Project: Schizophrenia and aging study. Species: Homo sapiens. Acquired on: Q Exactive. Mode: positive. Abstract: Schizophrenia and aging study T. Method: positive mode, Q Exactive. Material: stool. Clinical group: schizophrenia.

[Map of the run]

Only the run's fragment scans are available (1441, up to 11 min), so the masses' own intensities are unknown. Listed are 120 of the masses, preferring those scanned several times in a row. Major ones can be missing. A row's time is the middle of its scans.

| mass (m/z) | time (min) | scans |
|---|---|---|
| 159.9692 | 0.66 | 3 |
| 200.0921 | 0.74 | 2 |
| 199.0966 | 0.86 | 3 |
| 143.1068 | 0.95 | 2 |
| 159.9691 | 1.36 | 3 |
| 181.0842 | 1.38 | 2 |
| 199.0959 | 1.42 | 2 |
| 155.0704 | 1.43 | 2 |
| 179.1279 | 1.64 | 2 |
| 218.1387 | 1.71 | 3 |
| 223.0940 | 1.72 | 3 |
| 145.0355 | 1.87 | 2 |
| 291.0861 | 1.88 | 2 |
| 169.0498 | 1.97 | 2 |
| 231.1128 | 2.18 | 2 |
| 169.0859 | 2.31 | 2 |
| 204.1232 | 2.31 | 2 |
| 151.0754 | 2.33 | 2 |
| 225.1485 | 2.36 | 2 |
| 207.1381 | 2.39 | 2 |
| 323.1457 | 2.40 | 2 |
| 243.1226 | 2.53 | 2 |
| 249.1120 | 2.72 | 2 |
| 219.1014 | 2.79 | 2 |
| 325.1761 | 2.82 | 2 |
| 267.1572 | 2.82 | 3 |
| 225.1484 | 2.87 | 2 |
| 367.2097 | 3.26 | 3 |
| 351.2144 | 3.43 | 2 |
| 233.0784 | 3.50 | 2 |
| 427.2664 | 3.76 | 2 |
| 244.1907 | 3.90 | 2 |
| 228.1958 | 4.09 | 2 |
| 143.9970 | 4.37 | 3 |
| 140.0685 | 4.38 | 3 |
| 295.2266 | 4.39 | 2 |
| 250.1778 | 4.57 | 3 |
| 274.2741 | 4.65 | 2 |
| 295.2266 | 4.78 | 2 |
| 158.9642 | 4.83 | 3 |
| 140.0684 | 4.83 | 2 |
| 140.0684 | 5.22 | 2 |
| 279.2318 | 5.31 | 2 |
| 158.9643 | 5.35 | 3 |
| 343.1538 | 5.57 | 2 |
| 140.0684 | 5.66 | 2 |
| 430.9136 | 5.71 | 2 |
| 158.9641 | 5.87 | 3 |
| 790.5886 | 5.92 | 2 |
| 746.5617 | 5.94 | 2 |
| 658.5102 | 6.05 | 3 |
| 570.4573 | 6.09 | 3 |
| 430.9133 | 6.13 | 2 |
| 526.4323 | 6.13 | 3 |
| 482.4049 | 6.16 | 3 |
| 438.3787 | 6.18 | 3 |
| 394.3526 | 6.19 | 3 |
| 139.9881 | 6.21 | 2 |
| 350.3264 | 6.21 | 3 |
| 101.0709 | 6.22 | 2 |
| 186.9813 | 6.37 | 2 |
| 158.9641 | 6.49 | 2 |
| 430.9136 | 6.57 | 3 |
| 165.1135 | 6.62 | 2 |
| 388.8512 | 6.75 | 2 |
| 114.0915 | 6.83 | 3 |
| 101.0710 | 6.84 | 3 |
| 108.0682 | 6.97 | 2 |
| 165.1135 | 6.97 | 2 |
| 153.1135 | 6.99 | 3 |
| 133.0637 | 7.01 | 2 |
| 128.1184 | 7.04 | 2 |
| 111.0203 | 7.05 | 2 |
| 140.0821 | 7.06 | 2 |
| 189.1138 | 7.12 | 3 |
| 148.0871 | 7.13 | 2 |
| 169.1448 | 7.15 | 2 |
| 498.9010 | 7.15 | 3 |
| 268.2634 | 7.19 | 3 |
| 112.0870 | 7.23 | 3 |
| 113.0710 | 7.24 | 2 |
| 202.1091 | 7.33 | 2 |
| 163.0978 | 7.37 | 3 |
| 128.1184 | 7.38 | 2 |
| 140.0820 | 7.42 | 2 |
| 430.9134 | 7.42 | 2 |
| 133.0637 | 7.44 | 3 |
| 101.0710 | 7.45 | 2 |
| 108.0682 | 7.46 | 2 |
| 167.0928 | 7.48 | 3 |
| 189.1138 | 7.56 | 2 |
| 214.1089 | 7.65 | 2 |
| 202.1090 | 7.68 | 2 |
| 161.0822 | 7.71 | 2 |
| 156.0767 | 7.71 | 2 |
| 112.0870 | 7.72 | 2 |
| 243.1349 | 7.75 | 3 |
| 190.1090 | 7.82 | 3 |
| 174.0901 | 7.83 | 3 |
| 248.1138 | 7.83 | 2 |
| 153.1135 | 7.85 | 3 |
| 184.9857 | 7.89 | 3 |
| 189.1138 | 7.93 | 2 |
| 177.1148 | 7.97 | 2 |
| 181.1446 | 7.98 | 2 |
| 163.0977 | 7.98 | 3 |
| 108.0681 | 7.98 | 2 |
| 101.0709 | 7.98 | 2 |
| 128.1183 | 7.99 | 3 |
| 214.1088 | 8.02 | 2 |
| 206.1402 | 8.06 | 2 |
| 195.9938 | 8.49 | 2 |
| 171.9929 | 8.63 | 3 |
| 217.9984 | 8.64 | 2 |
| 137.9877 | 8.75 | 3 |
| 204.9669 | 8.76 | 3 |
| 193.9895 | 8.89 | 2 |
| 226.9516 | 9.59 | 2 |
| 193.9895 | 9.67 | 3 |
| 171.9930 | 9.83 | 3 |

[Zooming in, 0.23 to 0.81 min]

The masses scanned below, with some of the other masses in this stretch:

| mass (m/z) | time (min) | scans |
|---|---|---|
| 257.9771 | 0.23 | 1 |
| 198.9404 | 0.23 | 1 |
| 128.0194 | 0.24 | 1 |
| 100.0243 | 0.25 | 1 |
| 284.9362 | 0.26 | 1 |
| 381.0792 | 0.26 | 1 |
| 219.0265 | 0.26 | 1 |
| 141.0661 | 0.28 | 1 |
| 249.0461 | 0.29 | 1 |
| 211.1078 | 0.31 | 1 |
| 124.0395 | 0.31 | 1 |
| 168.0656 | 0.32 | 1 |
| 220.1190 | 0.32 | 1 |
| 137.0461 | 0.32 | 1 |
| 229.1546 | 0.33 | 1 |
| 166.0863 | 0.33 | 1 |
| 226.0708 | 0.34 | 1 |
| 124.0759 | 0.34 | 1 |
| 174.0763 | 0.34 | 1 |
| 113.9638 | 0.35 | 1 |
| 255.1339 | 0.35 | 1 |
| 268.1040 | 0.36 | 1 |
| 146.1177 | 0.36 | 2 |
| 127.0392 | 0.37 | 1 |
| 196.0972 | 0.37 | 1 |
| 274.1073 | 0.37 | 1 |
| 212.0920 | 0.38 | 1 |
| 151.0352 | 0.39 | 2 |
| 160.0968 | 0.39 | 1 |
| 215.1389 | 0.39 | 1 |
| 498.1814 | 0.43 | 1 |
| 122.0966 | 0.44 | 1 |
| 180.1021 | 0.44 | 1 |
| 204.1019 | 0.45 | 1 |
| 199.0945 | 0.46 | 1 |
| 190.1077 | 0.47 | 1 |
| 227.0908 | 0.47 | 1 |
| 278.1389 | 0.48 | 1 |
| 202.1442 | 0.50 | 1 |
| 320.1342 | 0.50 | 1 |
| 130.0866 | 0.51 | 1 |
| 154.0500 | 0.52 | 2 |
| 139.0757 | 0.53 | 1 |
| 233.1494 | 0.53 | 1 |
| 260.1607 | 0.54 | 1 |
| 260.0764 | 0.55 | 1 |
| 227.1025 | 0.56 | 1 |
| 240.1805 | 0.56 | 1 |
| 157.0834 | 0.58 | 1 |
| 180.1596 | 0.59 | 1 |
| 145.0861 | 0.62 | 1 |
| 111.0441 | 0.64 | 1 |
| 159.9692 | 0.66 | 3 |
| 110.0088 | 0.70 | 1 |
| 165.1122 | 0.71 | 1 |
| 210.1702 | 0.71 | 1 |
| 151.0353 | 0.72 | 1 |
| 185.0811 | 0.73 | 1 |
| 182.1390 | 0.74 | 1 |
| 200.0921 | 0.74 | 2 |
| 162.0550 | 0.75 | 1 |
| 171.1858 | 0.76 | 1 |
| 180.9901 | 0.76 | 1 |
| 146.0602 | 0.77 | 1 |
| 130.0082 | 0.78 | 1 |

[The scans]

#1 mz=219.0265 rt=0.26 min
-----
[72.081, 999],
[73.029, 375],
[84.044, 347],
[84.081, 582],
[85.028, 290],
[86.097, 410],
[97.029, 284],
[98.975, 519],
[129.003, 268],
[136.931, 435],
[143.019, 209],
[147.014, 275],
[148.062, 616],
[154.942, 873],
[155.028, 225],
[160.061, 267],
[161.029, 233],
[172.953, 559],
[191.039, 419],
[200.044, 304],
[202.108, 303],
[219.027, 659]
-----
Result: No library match. No confident formula. By mass alone: 97.029 C5H5O2+, 85.028 C4H5O2+, 84.044 C4H6NO+, 73.029 C3H5O2+. Commonly read as 84.044 (glutamate or glutamine fragment), though other structures fit.

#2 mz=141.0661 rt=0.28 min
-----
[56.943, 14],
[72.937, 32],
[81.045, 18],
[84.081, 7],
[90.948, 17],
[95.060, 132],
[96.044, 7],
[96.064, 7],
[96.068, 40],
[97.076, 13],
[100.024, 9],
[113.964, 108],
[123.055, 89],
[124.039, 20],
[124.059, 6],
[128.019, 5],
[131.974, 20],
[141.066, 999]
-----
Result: Tentative composition C6H9N2O2+. Confidence 0.59.
Possible structures for C6H8N2O2 [M+H]+ (probability):
- imidazole propionate, O=C(O)CCc1c[nH]cn1: 16%
- not listed: 84%
Peaks:
- m/z 141.066 precursor
- m/z 124.039 C6H6NO2+ (loss of NH3)
- m/z 123.055 C6H7N2O+ (loss of H2O)
- m/z 97.076 C5H9N2+ (loss of CO2)
- m/z 96.044 C5H6NO+ (loss of CH3NO)
- m/z 95.060 C5H7N2+ (loss of CH2O2)
- m/z 81.045 C4H5N2+ (loss of C2H4O2)

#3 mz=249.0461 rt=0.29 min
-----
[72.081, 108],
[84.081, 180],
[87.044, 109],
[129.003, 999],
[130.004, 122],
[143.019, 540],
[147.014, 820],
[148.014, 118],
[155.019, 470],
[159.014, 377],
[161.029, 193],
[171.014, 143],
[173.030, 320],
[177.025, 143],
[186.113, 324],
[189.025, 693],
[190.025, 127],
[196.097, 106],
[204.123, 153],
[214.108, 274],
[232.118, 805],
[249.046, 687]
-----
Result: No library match. No confident formula. Neutral losses: C2H4O2 to 189.025.

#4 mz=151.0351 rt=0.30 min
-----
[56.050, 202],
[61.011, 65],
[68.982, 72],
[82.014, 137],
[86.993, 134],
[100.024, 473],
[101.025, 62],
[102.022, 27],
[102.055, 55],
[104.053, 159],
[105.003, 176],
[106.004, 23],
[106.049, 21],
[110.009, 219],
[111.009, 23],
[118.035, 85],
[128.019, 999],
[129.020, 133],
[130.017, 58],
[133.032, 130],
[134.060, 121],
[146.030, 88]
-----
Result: Reads as magnesium adduct ion (MgC5H7N2O2+). A better scan would help confirm this. Confidence 0.77.

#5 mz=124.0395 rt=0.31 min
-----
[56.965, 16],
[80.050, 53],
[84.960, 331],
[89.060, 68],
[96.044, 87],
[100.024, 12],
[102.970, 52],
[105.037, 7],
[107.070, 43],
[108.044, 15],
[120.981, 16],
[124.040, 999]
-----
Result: Likely nicotinic acid, O=C(O)c1cccnc1 (C6H5NO2, [M+H]+).

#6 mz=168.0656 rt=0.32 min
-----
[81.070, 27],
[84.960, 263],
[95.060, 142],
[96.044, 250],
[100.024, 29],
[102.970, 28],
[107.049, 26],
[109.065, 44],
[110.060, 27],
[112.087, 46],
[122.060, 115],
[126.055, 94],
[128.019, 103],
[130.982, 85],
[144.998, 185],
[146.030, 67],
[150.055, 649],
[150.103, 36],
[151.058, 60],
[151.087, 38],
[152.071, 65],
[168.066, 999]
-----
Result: Likely formula C8H9NO3 ([M+H]+, ion C8H10NO3+). Confidence 0.74.
Peaks:
- m/z 168.066 precursor
- m/z 150.055 C8H8NO2+ (loss of H2O)
- m/z 126.055 C6H8NO2+ (loss of C2H2O)
- m/z 122.060 C7H8NO+ (loss of CH2O2)
- m/z 110.060 C6H8NO+ (loss of C2H2O2)
- m/z 109.065 C7H9O+ (loss of CHNO2)
- m/z 96.044 C5H6NO+ (loss of C3H4O2)
- m/z 81.070 C6H9+ (loss of C2HNO3)

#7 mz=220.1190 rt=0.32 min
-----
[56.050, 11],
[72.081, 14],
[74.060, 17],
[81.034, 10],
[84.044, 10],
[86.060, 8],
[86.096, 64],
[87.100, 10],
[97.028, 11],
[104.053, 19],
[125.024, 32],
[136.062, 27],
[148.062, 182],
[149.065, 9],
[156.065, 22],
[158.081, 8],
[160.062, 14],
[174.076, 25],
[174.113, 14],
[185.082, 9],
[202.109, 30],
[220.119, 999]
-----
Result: Likely Zeatin, CC(=CCNc1nc[nH]c2ncnc1-2)CO (C10H13N5O, [M+H]+). Confidence 0.82. Likely class: Imidazopyrimidines.
Possible structures for C10H13N5O [M+H]+ (probability):
- Zeatin, CC(=CCNc1nc[nH]c2ncnc1-2)CO: 82%
- not listed: 18%
Peaks:
- m/z 220.119 precursor
- m/z 202.109 C10H12N5+ (loss of H2O)
- m/z 185.082 C10H9N4+ (loss of H2O + NH3)
- m/z 160.062 C7H6N5+ (loss of C3H8O)
- m/z 148.062 C6H6N5+ (loss of C4H8O)
- m/z 136.062 C5H6N5+ protonated adenine
- m/z 86.060 C4H8NO+ (loss of C6H6N4)
- m/z 84.044 C4H6NO+ (loss of C6H8N4)
- m/z 81.034 C5H5O+ (loss of C5H9N5)
- m/z 74.060 C3H8NO+ (loss of C7H6N4)
- m/z 72.081 C4H10N+ (loss of C6H4N4O)
- m/z 56.050 C3H6N+ (loss of C7H8N4O)

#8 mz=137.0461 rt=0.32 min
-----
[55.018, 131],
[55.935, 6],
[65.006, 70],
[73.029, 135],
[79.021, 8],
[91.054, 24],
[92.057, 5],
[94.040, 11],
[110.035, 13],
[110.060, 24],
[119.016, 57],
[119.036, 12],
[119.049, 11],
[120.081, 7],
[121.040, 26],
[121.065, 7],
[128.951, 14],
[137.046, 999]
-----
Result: Composition C5H5N4O+; not identified further.

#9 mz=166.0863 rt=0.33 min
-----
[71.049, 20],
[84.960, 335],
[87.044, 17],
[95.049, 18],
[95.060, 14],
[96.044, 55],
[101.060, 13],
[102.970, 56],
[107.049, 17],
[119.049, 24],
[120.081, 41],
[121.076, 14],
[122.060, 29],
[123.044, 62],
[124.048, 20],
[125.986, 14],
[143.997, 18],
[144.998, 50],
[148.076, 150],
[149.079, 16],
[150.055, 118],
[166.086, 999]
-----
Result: Composition C9H12NO2+; not identified further.

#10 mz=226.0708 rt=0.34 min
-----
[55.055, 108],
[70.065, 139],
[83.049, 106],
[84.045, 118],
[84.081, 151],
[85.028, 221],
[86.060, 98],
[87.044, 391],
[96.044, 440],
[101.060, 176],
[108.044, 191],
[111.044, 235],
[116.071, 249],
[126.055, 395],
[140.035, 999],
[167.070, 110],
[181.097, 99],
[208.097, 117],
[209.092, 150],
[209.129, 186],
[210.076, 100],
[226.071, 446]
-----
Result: Likely formula C10H11NO5 ([M+H]+, ion C10H12NO5+). A better scan would help confirm this. Confidence 0.72.
Peaks:
- m/z 226.071 precursor
- m/z 167.070 C9H11O3+ (loss of CHNO2)
- m/z 140.035 C6H6NO3+ (loss of C4H6O2)
- m/z 126.055 C6H8NO2+ (loss of C4H4O3)
- m/z 111.044 C6H7O2+ (loss of C4H5NO3)
- m/z 108.044 C6H6NO+ (loss of C4H6O4)
- m/z 101.060 C5H9O2+ (loss of C5H3NO3)
- m/z 96.044 C5H6NO+ (loss of C5H6O4)
- m/z 87.044 C4H7O2+ (loss of C6H5NO3)
- m/z 86.060 C4H8NO+ (loss of C6H4O4)
- m/z 85.028 C4H5O2+ (loss of C6H7NO3)
- m/z 84.045 C4H6NO+ (loss of C6H6O4)
- m/z 83.049 C5H7O+ (loss of C5H5NO4)
- m/z 70.065 C4H8N+ (loss of C6H4O5)
- m/z 55.055 C4H7+ (loss of C6H5NO5)

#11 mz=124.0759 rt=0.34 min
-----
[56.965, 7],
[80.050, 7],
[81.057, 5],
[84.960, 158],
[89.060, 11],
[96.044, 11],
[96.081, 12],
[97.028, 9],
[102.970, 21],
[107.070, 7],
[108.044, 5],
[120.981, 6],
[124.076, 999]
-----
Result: Composition C7H10NO+; not identified further. A better scan would help confirm this.

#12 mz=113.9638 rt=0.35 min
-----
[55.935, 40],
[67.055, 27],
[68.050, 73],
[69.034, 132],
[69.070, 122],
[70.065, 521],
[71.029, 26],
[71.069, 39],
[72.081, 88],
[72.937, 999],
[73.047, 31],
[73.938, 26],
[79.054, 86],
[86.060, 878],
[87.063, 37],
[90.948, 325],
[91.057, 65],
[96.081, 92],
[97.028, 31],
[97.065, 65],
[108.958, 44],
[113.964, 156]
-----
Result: Reads as iron adduct ion (FeC2H4NO+). Confidence 0.97.

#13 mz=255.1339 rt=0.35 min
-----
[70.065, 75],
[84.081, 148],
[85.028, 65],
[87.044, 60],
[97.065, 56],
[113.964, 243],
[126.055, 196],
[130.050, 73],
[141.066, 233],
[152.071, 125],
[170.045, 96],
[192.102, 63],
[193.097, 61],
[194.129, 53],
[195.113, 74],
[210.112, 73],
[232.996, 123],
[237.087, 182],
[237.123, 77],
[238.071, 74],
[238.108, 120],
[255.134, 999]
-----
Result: Composition C12H19N2O4+; not identified further. Confidence 0.99.
Peaks:
- m/z 255.134 precursor
- m/z 238.108 C12H16NO4+ (loss of NH3)
- m/z 237.123 C12H17N2O3+ (loss of H2O)
- m/z 210.112 C11H16NO3+ (loss of CH3NO)
- m/z 195.113 C10H15N2O2+ (loss of C2H4O2)
- m/z 193.097 C10H13N2O2+ (loss of C2H6O2)
- m/z 192.102 C11H14NO2+ (loss of CH5NO2)
- m/z 170.045 C7H8NO4+ (loss of C5H11N)
- m/z 152.071 C8H10NO2+ (loss of C4H9NO2)
- m/z 141.066 C6H9N2O2+ (loss of C6H10O2)
- m/z 130.050 C5H8NO3+ (loss of C7H11NO)
- m/z 126.055 C6H8NO2+ (loss of C6H11NO2)
- m/z 97.065 C6H9O+ (loss of C6H10N2O3)
- m/z 87.044 C4H7O2+ (loss of C8H12N2O2)
- m/z 85.028 C4H5O2+ (loss of C8H14N2O2)
- m/z 84.081 C5H10N+ (loss of C7H9NO4)
- m/z 70.065 C4H8N+ (loss of C8H11NO4)

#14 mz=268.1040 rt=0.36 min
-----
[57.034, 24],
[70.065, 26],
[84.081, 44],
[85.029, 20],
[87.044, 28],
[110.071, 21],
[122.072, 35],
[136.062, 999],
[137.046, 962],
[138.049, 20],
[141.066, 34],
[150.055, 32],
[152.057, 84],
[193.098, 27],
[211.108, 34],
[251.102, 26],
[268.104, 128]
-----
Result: Tentatively Adenosine, Nc1ncnc2c1ncn2C1OC(CO)C(O)C1O (C10H13N5O4, [M+H]+). Confidence 0.69. Likely class: Purine nucleosides.
Possible structures for C10H13N5O4 [M+H]+ (probability):
- Adenosine, Nc1ncnc2c1ncn2C1OC(CO)C(O)C1O: 69%
- not listed: 31%
Peaks:
- m/z 268.104 precursor
- m/z 152.057 C5H6N5O+ (loss of C5H8O3)
- m/z 137.046 C5H5N4O+ (loss of C5H9NO3)
- m/z 136.062 C5H6N5+ (loss of C5H8O4)
- m/z 84.081 C5H10N+ (loss of C5H4N4O4)

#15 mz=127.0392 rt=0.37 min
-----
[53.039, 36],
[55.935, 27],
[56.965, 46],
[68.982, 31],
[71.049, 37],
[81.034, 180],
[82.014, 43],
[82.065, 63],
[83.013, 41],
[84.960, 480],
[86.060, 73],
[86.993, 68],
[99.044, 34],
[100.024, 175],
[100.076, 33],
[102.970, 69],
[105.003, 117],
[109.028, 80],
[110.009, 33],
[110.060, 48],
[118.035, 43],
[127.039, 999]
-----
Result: Composition C6H7O3+; not identified further. A better scan would help confirm this.

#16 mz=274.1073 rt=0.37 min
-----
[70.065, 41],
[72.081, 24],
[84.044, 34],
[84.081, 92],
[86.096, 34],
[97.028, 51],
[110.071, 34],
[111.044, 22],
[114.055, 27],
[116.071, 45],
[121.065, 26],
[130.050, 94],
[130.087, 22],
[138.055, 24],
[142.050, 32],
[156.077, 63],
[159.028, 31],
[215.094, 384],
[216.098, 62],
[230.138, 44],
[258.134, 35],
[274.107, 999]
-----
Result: Tentative composition C15H16NO4+. A better scan would help confirm this. Confidence 0.69.
Peaks:
- m/z 274.107 precursor
- m/z 215.094 C13H13NO2+•
- m/z 142.050 C6H8NO3+ (loss of C9H8O)
- m/z 138.055 C7H8NO2+ (loss of C8H8O2)
- m/z 130.050 C5H8NO3+ (loss of C10H8O)
- m/z 121.065 C8H9O+ (loss of C7H7NO3)
- m/z 116.071 C5H10NO2+ (loss of C10H6O2)
- m/z 114.055 C5H8NO2+ (loss of C10H8O2)
- m/z 111.044 C6H7O2+ (loss of C9H9NO2)
- m/z 97.028 C5H5O2+ (loss of C10H11NO2)
- m/z 84.081 C5H10N+ (loss of C10H6O4)
- m/z 84.044 C4H6NO+ (loss of C11H10O3)
- m/z 72.081 C4H10N+
- m/z 70.065 C4H8N+

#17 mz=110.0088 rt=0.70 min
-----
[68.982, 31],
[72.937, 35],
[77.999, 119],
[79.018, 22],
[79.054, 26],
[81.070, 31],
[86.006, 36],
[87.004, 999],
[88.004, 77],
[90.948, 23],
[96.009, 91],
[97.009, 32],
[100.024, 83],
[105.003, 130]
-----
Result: Reads as magnesium adduct ion (MgC3H4NO2+). Confidence 0.94.

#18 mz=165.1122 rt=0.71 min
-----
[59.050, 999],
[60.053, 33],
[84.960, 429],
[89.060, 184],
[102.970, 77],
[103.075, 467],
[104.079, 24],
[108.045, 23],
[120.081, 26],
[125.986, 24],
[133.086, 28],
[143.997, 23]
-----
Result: Likely Triethylene glycol monomethyl ether, COCCOCCOCCO (C7H16O4, [M+H]+). Confidence 0.71. Likely class: Organooxygen compounds.
Possible structures for C7H16O4 [M+H]+ (probability):
- Triethylene glycol monomethyl ether, COCCOCCOCCO: 71%
- not listed: 29%
Peaks:
- m/z 103.075 C5H11O2+ (loss of C2H6O2)
- m/z 89.060 C4H9O2+ (loss of C3H8O2)
- m/z 59.050 C3H7O+ (loss of C4H10O3)

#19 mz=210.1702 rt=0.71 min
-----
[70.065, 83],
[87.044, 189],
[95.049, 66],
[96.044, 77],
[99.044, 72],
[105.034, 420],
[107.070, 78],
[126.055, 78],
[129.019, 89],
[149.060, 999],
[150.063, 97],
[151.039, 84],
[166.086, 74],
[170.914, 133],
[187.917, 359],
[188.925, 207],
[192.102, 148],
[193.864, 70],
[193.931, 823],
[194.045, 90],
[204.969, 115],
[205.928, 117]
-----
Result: Tentative composition C9H24NO4+. The call may need more than this one scan. Some main peaks are unassigned, so the spectrum may be mixed.

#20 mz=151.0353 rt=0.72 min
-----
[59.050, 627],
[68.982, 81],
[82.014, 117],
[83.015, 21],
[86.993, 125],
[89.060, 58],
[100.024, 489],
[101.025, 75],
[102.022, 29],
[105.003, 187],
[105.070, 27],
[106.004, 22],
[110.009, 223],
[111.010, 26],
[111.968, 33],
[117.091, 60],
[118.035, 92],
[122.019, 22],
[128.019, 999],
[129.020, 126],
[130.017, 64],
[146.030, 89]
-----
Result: Reads as magnesium adduct ion (MgC5H7N2O2+). A better scan would help confirm this. Confidence 0.77.

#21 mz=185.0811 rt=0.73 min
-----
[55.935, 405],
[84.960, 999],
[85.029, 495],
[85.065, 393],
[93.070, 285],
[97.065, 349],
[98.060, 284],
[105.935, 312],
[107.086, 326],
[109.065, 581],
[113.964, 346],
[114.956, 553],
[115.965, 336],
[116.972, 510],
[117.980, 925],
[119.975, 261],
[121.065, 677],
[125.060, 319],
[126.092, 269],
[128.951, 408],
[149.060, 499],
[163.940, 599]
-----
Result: Tentative composition C9H13O4+. Some main peaks are unassigned, so the spectrum may be mixed.

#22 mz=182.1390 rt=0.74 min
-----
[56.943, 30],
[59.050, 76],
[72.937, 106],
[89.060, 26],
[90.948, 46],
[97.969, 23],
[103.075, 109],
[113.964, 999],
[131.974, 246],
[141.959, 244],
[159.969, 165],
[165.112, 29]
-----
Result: Comes out with scan 18, and together they fit one molecule, C7H16O4, as [M+H]+ there and [M+NH4]+ here. The ion is then C7H20NO4+.

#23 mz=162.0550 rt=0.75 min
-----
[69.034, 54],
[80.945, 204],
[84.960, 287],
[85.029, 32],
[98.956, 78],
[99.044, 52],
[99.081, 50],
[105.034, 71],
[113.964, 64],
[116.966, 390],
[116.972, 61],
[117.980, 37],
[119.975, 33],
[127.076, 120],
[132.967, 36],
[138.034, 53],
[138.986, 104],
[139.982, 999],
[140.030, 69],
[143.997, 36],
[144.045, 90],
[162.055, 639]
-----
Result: Reads as magnesium adduct ion (MgC3H12N3OS+). Confidence 0.56.

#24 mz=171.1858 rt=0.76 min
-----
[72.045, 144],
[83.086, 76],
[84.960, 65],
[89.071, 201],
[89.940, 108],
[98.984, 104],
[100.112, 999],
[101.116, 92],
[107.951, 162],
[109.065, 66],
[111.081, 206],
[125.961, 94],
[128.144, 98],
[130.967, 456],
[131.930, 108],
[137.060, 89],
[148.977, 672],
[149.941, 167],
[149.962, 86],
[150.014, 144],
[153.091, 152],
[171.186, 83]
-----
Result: Tentative composition C10H23N2+. A better scan would help confirm this. Some main peaks are unassigned, so the spectrum may be mixed.

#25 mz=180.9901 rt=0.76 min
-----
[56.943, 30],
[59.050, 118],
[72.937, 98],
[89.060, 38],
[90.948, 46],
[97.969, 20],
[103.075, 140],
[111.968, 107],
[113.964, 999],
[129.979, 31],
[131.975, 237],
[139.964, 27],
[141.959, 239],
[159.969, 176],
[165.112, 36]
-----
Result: Likely inorganic or metal-containing ion. Confidence 0.80.

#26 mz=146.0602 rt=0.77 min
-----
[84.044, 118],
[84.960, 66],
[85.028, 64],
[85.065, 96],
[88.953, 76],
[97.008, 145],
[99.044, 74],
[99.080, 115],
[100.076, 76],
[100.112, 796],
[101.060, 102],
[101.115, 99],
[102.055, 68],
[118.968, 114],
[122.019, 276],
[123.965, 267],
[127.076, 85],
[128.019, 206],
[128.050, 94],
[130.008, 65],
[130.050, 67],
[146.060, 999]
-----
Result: Tentative composition C9H8NO+. Some main peaks are unassigned, so the spectrum may be mixed.

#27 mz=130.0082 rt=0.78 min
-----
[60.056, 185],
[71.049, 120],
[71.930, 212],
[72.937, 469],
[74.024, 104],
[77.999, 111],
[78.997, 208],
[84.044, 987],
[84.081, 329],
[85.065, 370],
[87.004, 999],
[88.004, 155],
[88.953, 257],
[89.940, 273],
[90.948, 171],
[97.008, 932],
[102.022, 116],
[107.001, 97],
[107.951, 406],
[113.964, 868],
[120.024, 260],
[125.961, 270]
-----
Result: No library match. No confident formula.

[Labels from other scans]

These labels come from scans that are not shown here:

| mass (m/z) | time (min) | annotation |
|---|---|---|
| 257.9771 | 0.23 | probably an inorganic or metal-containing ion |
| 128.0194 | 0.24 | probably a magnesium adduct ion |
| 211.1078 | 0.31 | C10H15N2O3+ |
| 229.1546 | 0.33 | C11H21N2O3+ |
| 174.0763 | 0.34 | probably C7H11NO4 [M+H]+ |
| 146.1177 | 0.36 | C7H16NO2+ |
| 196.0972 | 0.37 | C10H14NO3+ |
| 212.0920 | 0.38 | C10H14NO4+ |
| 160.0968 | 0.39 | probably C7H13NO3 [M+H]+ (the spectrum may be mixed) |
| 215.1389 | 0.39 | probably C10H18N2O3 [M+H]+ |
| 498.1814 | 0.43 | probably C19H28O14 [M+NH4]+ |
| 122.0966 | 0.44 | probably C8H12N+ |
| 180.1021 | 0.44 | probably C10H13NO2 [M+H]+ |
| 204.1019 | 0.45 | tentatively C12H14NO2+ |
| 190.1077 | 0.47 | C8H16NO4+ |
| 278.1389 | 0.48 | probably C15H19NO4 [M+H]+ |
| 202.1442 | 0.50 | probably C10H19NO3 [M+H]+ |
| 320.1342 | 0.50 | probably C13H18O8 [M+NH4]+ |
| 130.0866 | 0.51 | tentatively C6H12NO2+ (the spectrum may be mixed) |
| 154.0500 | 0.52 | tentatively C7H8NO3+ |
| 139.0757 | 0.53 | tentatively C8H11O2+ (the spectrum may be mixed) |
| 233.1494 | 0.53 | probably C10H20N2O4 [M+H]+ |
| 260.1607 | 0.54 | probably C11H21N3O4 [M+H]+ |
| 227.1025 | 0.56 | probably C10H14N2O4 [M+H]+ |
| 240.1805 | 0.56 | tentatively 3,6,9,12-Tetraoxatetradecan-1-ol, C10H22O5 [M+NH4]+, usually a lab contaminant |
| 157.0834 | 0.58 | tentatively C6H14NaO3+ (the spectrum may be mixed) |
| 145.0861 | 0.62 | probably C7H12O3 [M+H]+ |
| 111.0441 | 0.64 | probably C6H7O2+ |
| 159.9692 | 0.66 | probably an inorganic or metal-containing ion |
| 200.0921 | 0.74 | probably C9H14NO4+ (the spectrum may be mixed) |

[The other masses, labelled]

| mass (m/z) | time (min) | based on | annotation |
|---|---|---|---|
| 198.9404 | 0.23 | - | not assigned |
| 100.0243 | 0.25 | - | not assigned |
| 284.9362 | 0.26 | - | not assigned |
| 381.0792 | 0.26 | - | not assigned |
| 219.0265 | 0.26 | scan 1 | not assigned |
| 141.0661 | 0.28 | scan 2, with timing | probably [M+NH4]+ of the molecule that gives 124.0395 (likely nicotinic acid) |
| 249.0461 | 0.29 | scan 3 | not assigned |
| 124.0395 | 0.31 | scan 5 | likely nicotinic acid, C6H5NO2 [M+H]+ |
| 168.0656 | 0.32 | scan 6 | probably C8H9NO3 [M+H]+ |
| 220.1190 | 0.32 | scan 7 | likely Zeatin, C10H13N5O [M+H]+ |
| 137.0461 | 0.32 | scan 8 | probably C5H5N4O+ |
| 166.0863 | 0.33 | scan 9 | probably C9H12NO2+ |
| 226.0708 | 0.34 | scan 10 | probably C10H11NO5 [M+H]+ |
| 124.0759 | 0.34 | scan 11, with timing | probably [M+H-2H2O]+ of the molecule that gives 160.0968 (C7H13NO3) |
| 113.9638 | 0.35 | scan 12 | probably an iron adduct ion |
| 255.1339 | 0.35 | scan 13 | C12H19N2O4+ |
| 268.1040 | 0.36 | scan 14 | tentatively Adenosine, C10H13N5O4 [M+H]+ |
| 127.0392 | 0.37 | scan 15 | probably C6H7O3+ |
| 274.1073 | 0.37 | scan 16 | tentatively C15H16NO4+ |
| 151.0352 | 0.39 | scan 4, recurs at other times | probably a magnesium adduct ion (perhaps background, or a peak's tail) |
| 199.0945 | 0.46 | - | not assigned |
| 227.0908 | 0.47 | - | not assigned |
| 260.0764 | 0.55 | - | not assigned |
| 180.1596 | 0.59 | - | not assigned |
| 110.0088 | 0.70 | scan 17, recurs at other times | probably a magnesium adduct ion (perhaps background, or a peak's tail) |
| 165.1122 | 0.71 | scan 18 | likely Triethylene glycol monomethyl ether, C7H16O4 [M+H]+, usually a lab contaminant |
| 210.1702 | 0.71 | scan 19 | tentatively C9H24NO4+ (the spectrum may be mixed) |
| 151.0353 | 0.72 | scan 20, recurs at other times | probably a magnesium adduct ion (perhaps background, or a peak's tail) |
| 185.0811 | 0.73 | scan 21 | tentatively C9H13O4+ (the spectrum may be mixed) |
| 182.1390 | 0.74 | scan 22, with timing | probably [M+NH4]+ of the molecule that gives 165.1122 (likely Triethylene glycol monomethyl ether), usually a lab contaminant |
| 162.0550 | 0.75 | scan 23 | probably a magnesium adduct ion |
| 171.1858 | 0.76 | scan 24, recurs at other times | tentatively C10H23N2+ (the spectrum may be mixed) (perhaps background, or a peak's tail) |
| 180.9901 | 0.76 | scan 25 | probably an inorganic or metal-containing ion |
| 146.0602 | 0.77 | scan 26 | tentatively C9H8NO+ (the spectrum may be mixed) |
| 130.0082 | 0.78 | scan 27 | not assigned |

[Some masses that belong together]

- At 0.31 min, 2 masses probably come from one molecule, likely nicotinic acid (C6H5NO2): 124.0395 [M+H]+ and 141.0661 [M+NH4]+.
- At 0.39 min, 2 masses probably come from one molecule, C7H13NO3: 160.0968 [M+H]+ and 124.0759 [M+H-2H2O]+.
- At 0.71 min, 2 masses probably come from one molecule, likely Triethylene glycol monomethyl ether (C7H16O4), usually a lab contaminant: 165.1122 [M+H]+ and 182.1390 [M+NH4]+.